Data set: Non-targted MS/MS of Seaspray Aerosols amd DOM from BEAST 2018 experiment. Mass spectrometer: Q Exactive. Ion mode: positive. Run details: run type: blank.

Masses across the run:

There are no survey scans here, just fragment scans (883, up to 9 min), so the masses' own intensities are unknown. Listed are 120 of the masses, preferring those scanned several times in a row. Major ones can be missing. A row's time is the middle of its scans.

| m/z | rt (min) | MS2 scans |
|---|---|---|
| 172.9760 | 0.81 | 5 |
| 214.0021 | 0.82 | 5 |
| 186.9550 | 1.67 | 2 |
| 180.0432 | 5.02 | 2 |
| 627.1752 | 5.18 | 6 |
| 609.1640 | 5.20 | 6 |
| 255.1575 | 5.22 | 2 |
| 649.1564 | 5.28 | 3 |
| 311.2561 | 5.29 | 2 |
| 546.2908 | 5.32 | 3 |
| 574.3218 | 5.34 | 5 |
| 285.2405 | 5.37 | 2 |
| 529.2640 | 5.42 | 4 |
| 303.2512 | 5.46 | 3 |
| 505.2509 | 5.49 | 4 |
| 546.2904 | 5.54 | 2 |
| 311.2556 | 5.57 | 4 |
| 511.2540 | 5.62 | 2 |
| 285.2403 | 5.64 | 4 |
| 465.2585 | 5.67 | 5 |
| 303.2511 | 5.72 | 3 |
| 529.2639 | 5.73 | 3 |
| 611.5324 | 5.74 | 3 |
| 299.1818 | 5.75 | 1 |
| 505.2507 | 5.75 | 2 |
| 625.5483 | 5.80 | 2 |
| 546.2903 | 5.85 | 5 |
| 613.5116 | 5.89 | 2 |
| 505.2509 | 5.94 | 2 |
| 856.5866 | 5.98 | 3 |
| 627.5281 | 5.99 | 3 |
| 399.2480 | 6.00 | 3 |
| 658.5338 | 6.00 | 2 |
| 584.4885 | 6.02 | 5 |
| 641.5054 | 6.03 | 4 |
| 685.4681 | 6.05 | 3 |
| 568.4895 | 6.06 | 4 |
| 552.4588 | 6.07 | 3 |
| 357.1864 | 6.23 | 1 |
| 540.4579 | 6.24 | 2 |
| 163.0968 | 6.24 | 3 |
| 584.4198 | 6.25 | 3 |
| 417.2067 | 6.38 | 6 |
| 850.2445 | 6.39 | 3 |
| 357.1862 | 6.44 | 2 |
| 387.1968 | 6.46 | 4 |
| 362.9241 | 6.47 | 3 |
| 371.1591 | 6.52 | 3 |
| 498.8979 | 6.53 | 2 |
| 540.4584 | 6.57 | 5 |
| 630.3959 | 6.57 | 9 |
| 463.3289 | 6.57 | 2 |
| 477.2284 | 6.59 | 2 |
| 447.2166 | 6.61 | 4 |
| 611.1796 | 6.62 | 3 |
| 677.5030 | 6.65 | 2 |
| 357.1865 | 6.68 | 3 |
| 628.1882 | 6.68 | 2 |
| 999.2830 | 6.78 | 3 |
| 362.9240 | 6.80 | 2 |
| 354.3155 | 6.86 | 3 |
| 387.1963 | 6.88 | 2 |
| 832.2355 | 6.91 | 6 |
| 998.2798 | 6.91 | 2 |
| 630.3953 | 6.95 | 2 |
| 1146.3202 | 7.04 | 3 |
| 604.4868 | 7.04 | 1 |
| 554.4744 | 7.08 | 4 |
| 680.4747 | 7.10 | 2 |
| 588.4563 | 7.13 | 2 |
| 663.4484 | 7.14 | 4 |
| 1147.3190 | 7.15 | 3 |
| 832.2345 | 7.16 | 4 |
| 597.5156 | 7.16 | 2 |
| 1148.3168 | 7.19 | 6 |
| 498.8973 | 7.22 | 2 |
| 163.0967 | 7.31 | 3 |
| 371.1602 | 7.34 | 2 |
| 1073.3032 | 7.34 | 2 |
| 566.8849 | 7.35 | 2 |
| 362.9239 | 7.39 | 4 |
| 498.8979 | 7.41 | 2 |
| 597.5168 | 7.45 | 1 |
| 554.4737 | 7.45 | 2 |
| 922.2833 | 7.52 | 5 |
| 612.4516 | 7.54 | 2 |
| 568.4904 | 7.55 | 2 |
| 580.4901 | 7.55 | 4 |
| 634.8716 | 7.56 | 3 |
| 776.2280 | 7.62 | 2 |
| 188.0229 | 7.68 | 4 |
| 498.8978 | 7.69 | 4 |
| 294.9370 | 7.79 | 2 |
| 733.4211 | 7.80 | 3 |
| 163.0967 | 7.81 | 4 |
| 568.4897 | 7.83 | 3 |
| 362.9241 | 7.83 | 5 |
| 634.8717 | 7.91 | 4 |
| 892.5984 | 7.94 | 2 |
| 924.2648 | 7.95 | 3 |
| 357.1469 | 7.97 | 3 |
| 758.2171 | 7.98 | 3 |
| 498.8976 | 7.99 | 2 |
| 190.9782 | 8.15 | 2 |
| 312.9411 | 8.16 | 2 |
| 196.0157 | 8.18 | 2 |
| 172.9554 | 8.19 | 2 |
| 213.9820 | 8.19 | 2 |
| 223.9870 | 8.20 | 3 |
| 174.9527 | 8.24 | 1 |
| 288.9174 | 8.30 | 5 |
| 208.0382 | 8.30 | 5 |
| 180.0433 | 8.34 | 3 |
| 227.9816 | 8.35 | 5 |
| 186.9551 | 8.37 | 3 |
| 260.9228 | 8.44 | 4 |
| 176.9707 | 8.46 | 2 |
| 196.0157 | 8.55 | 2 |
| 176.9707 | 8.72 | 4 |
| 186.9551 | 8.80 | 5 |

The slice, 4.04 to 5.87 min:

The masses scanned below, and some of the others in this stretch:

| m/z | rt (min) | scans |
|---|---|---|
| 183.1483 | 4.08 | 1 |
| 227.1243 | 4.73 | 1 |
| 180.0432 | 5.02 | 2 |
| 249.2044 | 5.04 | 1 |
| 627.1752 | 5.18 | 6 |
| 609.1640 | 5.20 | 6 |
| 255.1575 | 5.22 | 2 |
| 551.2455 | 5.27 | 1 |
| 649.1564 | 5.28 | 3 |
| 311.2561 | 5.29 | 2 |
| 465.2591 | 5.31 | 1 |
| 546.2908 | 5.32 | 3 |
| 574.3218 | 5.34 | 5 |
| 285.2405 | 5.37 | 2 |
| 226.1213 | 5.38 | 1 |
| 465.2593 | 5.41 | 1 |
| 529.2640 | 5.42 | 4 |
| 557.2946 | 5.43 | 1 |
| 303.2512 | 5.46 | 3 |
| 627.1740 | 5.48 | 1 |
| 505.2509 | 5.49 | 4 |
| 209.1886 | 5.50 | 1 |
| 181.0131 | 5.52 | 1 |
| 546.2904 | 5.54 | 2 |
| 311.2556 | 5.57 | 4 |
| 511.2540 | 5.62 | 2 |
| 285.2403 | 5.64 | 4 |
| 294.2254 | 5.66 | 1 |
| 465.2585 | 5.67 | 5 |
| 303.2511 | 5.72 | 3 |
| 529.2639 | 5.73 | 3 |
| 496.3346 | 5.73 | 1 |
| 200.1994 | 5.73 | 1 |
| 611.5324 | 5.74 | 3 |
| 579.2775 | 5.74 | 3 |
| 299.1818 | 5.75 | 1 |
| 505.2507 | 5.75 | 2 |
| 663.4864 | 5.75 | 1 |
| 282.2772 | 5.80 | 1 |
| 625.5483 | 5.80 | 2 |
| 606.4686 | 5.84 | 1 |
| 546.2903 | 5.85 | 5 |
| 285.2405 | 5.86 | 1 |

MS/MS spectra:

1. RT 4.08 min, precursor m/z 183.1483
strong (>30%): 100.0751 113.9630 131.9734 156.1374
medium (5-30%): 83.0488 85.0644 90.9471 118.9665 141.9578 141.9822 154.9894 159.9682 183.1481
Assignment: Ion formula probably C10H19N2O+. This spectrum alone may not be enough to confirm it. Some main peaks are unassigned, so the spectrum may be mixed.

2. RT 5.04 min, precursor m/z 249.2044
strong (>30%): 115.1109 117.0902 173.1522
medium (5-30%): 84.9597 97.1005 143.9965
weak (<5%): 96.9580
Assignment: Ion C13H29O4+, likely [M+H]+ of C13H28O4; structure open. Likely class: Organooxygen compounds.

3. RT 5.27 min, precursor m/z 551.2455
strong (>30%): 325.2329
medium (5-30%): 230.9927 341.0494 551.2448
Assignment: Lipid SQMG 14:0 (C23H44O11S, [M+Na]+); chains and positions are not fixed.

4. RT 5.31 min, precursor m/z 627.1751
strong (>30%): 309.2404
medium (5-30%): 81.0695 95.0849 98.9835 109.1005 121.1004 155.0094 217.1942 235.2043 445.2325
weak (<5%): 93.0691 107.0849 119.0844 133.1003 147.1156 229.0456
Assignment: No annotation.

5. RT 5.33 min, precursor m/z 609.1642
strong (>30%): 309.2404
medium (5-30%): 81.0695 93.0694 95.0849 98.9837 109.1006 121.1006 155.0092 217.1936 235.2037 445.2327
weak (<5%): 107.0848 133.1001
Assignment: Unknown.

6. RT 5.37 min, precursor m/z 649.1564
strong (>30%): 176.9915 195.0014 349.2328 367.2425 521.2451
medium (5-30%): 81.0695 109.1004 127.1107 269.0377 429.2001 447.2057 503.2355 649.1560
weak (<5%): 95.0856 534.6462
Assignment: Unassigned.

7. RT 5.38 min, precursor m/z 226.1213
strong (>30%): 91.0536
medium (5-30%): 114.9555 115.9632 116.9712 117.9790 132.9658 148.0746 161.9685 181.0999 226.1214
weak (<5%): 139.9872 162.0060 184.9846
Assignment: Composition C15H16NO+; not identified further. Likely class: Benzene and substituted derivatives.

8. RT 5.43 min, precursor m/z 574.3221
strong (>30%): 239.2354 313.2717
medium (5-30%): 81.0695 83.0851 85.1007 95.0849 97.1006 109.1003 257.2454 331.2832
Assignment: Fragment formulas: 331.2832 C19H39O4+, 313.2717 C19H37O3+, 239.2354 C16H31O+, 109.1003 C8H13+, 95.0849 C7H11+, 83.0851 C6H11+. A weak lead: SQMG 16:0, C25H48O11S, [M+NH4]+.

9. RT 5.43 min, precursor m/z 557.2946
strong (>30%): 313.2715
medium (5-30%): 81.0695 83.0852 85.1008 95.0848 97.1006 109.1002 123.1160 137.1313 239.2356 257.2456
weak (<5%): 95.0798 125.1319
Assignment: Ion C25H49O11S+, likely [M+H]+ of C25H48O11S; structure open. Likely class: Glycerolipids.

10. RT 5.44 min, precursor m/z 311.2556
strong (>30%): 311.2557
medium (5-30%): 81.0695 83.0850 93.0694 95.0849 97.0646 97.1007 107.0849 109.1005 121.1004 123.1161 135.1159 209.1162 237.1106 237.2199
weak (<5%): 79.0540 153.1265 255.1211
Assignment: Composition C19H35O3+; not identified further.

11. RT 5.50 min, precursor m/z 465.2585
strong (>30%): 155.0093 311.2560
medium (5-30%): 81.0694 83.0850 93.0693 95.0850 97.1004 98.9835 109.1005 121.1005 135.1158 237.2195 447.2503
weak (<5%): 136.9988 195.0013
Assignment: Ion formula probably C22H42O8P+. Likely class: Glycerophospholipids.

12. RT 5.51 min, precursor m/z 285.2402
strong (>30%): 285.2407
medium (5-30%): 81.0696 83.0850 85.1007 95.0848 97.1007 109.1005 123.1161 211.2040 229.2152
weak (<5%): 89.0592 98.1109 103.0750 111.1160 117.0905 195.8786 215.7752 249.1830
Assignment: Composition C17H33O3+; not identified further.

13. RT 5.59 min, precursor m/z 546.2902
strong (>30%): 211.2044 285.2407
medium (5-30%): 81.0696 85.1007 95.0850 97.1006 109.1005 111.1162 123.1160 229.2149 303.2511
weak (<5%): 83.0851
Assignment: A weak lead: SQMG 14:0, C23H44O11S, [M+NH4]+.

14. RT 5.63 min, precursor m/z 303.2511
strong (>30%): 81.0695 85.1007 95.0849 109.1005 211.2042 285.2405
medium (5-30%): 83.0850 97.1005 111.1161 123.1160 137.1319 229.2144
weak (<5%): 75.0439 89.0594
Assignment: [M+H]+ of C17H34O4. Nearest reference: MG 14:0; the fit is partial. Branching and the place of the chain on the backbone are not determined. Compound class: monoacylglycerol.

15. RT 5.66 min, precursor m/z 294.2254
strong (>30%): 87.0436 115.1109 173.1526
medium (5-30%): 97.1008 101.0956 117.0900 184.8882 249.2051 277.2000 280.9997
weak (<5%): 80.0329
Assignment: Ion C14H32NO5+, likely [M+NH4]+ of C14H28O5; structure open.
Chance of each structure for C14H28O5 [M+NH4]+: 0.09 2-[2-(2-butoxypropoxy)propoxy]propyl formate, CCCCOC(C)COC(C)COC(C)COC=O; 0.07 CCCCOCC(C)OCC(C)OCC(C)OC=O (in silico); 0.03 CCCCOCCCOCCCOCCCOC=O (in silico); 0.03 2-[2-(2-butan-2-yloxypropoxy)propoxy]propyl formate, CCC(C)OC(C)COC(C)COC(C)COC=O; 0.78 other

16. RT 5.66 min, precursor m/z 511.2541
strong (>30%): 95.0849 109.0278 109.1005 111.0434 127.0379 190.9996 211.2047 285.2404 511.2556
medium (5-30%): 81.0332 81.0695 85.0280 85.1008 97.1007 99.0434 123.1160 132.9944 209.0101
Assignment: Appears at about the same time as scan 13, and together they fit one molecule, C23H44O11S, as [M+NH4]+ there and [M+H-H2O]+ here. A weak lead: SQMG 14:0, C23H44O11S, [M+H-H2O]+.

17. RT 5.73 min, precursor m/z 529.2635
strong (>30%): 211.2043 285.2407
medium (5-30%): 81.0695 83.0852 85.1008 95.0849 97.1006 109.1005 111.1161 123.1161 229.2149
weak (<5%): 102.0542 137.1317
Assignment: Assigned product ions: 285.2407 C17H33O3+, 211.2043 C14H27O+, 109.1005 C8H13+, 95.0849 C7H11+. Probably SQMG 14:0, C23H44O11S, as [M+H]+.

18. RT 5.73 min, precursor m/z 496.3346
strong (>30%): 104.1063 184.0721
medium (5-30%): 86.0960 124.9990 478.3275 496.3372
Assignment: Fragments: 478.3275 C24H49NO6P+, 184.0721 C5H15NO4P+, 124.9990 C2H6O4P+, 104.1063 C5H14NO+, 86.0960 C5H12N+. Fragments are those of a lysophosphatidylcholine. Mass fits LPC 16:0, C24H50NO7P, as [M+H]+. Branching and the place of the chain on the backbone are not determined.

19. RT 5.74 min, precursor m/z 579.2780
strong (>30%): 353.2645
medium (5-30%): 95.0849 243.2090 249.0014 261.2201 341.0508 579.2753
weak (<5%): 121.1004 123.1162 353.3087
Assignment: Ranked ion formulas (unconfirmed): C30H43O11+, score 0.26.

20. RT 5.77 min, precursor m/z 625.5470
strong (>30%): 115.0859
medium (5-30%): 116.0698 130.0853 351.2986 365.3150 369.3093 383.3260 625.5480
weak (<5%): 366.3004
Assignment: Ion C37H73N2O5+, likely [M+H]+ of C37H72N2O5; structure open. Likely class: Carboxylic acids and derivatives.
Chance of each structure for C37H72N2O5 [M+H]+: 0.14 Ornithine-containing lipid, CC(C)CCCCCCCCCCCC(=O)OC(CCCCCCCCCCCC(C)C)CC(=O)NC(CCCN)C(=O)O; 0.04 CCCCCCCCCCCCCCCC(=O)OC(CCCCCCCC)CCCCCCC(=O)NC(CCCN)C(=O)O; 0.82 other

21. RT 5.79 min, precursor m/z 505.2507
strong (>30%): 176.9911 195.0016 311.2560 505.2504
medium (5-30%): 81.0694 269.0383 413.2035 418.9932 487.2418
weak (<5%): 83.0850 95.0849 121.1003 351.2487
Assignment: Assigned product ions: 311.2560 C19H35O3+, 195.0016 C3H9NaO6P+. Lipid LPG 16:1 (C22H43O9P, [M+Na]+); chains and positions are not fixed.

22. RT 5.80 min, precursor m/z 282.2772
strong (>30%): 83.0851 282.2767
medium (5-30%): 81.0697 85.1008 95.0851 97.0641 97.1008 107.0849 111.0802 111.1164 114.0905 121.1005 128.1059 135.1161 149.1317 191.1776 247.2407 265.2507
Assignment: [M+H]+ of C18H35NO. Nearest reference: FA 18:1 amide; the fit is partial. Class: fatty acid amide.

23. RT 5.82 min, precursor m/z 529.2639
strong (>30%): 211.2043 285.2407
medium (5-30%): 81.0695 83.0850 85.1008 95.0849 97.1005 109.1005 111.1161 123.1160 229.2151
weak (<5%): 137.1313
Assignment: Assigned ions: 285.2407 C17H33O3+, 211.2043 C14H27O+, 95.0849 C7H11+. Probably SQMG 14:0, C23H44O11S, as [M+H]+.

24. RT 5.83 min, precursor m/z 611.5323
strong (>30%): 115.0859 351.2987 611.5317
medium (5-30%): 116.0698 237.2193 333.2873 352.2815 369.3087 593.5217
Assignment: Assigned product ions: 351.2987 C21H39N2O2+, 115.0859 C5H11N2O+. Ion C36H71N2O5+, likely [M+H]+ of C36H70N2O5; structure open. Likely class: Carboxylic acids and derivatives.
Chance of each structure for C36H70N2O5 [M+H]+: 0.08 CCCCCCCCCCCCCC(CC(=O)NC(CCCN)C(=O)O)OC(=O)CCCCCCCCCCCC(C)C (in silico); 0.03 CCCCCCCCCCCCCCC(=O)OC(CCCCCCCCCCCCC)CC(=O)NC(CCCN)C(=O)O (in silico); 0.03 CC(C)CCCCCCCCCCCC(=O)OC(CCCCCCCCCCC(C)C)CC(=O)NC(CCCN)C(=O)O (in silico); 0.86 other

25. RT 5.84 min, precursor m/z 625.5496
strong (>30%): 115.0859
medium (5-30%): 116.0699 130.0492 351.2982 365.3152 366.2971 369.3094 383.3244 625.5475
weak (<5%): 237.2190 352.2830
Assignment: Assigned ions: 383.3244 C22H43N2O3+, 365.3152 C22H41N2O2+, 351.2982 C21H39N2O2+, 115.0859 C5H11N2O+. Ion C37H73N2O5+, likely [M+H]+ of C37H72N2O5; structure open. Likely class: Carboxylic acids and derivatives.
Chance of each structure for C37H72N2O5 [M+H]+: 0.14 Ornithine-containing lipid, CC(C)CCCCCCCCCCCC(=O)OC(CCCCCCCCCCCC(C)C)CC(=O)NC(CCCN)C(=O)O; 0.04 CCCCCCCCCCCCCCCC(=O)OC(CCCCCCCC)CCCCCCC(=O)NC(CCCN)C(=O)O; 0.82 other

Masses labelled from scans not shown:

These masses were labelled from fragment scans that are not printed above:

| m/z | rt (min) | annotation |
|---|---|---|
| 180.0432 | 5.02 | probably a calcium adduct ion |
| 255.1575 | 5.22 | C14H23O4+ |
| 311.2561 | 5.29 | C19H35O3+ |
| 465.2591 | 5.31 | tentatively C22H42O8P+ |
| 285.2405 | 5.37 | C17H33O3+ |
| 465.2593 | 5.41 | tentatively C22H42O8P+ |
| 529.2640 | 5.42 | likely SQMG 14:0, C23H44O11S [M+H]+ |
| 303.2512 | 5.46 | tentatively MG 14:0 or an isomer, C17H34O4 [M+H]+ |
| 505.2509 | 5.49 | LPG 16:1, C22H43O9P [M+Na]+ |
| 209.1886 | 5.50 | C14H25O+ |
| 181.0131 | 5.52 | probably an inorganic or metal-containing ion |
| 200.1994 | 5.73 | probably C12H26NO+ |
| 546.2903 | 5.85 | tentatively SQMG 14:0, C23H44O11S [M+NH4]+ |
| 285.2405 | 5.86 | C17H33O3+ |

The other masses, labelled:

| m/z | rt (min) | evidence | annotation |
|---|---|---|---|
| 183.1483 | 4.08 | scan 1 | tentatively C10H19N2O+ (the spectrum may be mixed) |
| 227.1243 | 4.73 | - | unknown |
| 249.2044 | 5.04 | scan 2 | probably C13H28O4 [M+H]+ |
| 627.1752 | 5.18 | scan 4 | unknown |
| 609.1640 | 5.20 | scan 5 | unknown |
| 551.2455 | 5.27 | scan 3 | SQMG 14:0, C23H44O11S [M+Na]+ |
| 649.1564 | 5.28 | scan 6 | unknown |
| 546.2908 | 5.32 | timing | probably [M+NH4]+ of the molecule that gives 551.2455 (SQMG 14:0) |
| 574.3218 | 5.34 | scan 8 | tentatively SQMG 16:0, C25H48O11S [M+NH4]+ |
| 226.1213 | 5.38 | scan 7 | C15H16NO+ |
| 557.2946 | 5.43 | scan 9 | probably C25H48O11S [M+H]+ |
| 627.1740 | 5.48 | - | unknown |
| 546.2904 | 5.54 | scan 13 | tentatively SQMG 14:0, C23H44O11S [M+NH4]+ |
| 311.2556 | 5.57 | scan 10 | C19H35O3+ |
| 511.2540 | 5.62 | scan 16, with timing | probably [M+H-H2O]+ of the molecule that gives 546.2904 (tentatively SQMG 14:0) |
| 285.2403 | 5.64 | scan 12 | C17H33O3+ |
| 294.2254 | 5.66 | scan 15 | probably C14H28O5 [M+NH4]+ |
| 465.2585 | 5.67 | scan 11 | tentatively C22H42O8P+ |
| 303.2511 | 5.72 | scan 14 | tentatively MG 14:0 or an isomer, C17H34O4 [M+H]+ |
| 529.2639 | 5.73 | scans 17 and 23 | likely SQMG 14:0, C23H44O11S [M+H]+ |
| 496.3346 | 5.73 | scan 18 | LPC 16:0, C24H50NO7P [M+H]+ |
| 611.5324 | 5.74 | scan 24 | probably C36H70N2O5 [M+H]+ |
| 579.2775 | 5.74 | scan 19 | unknown |
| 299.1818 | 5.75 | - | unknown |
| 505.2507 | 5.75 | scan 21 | LPG 16:1, C22H43O9P [M+Na]+ |
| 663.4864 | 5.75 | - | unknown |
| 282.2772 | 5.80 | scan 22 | tentatively FA 18:1 amide or an isomer, C18H35NO [M+H]+, usually a lab contaminant |
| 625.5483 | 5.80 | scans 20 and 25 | probably C37H72N2O5 [M+H]+ |
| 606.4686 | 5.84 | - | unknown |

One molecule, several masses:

- At 5.27 min, 2 masses probably come from one molecule, SQMG 14:0 (C23H44O11S): 551.2455 [M+Na]+ and 546.2908 [M+NH4]+.
- At 5.54 min, 2 masses probably come from one molecule, tentatively SQMG 14:0 (C23H44O11S): 546.2904 [M+NH4]+ and 511.2540 [M+H-H2O]+.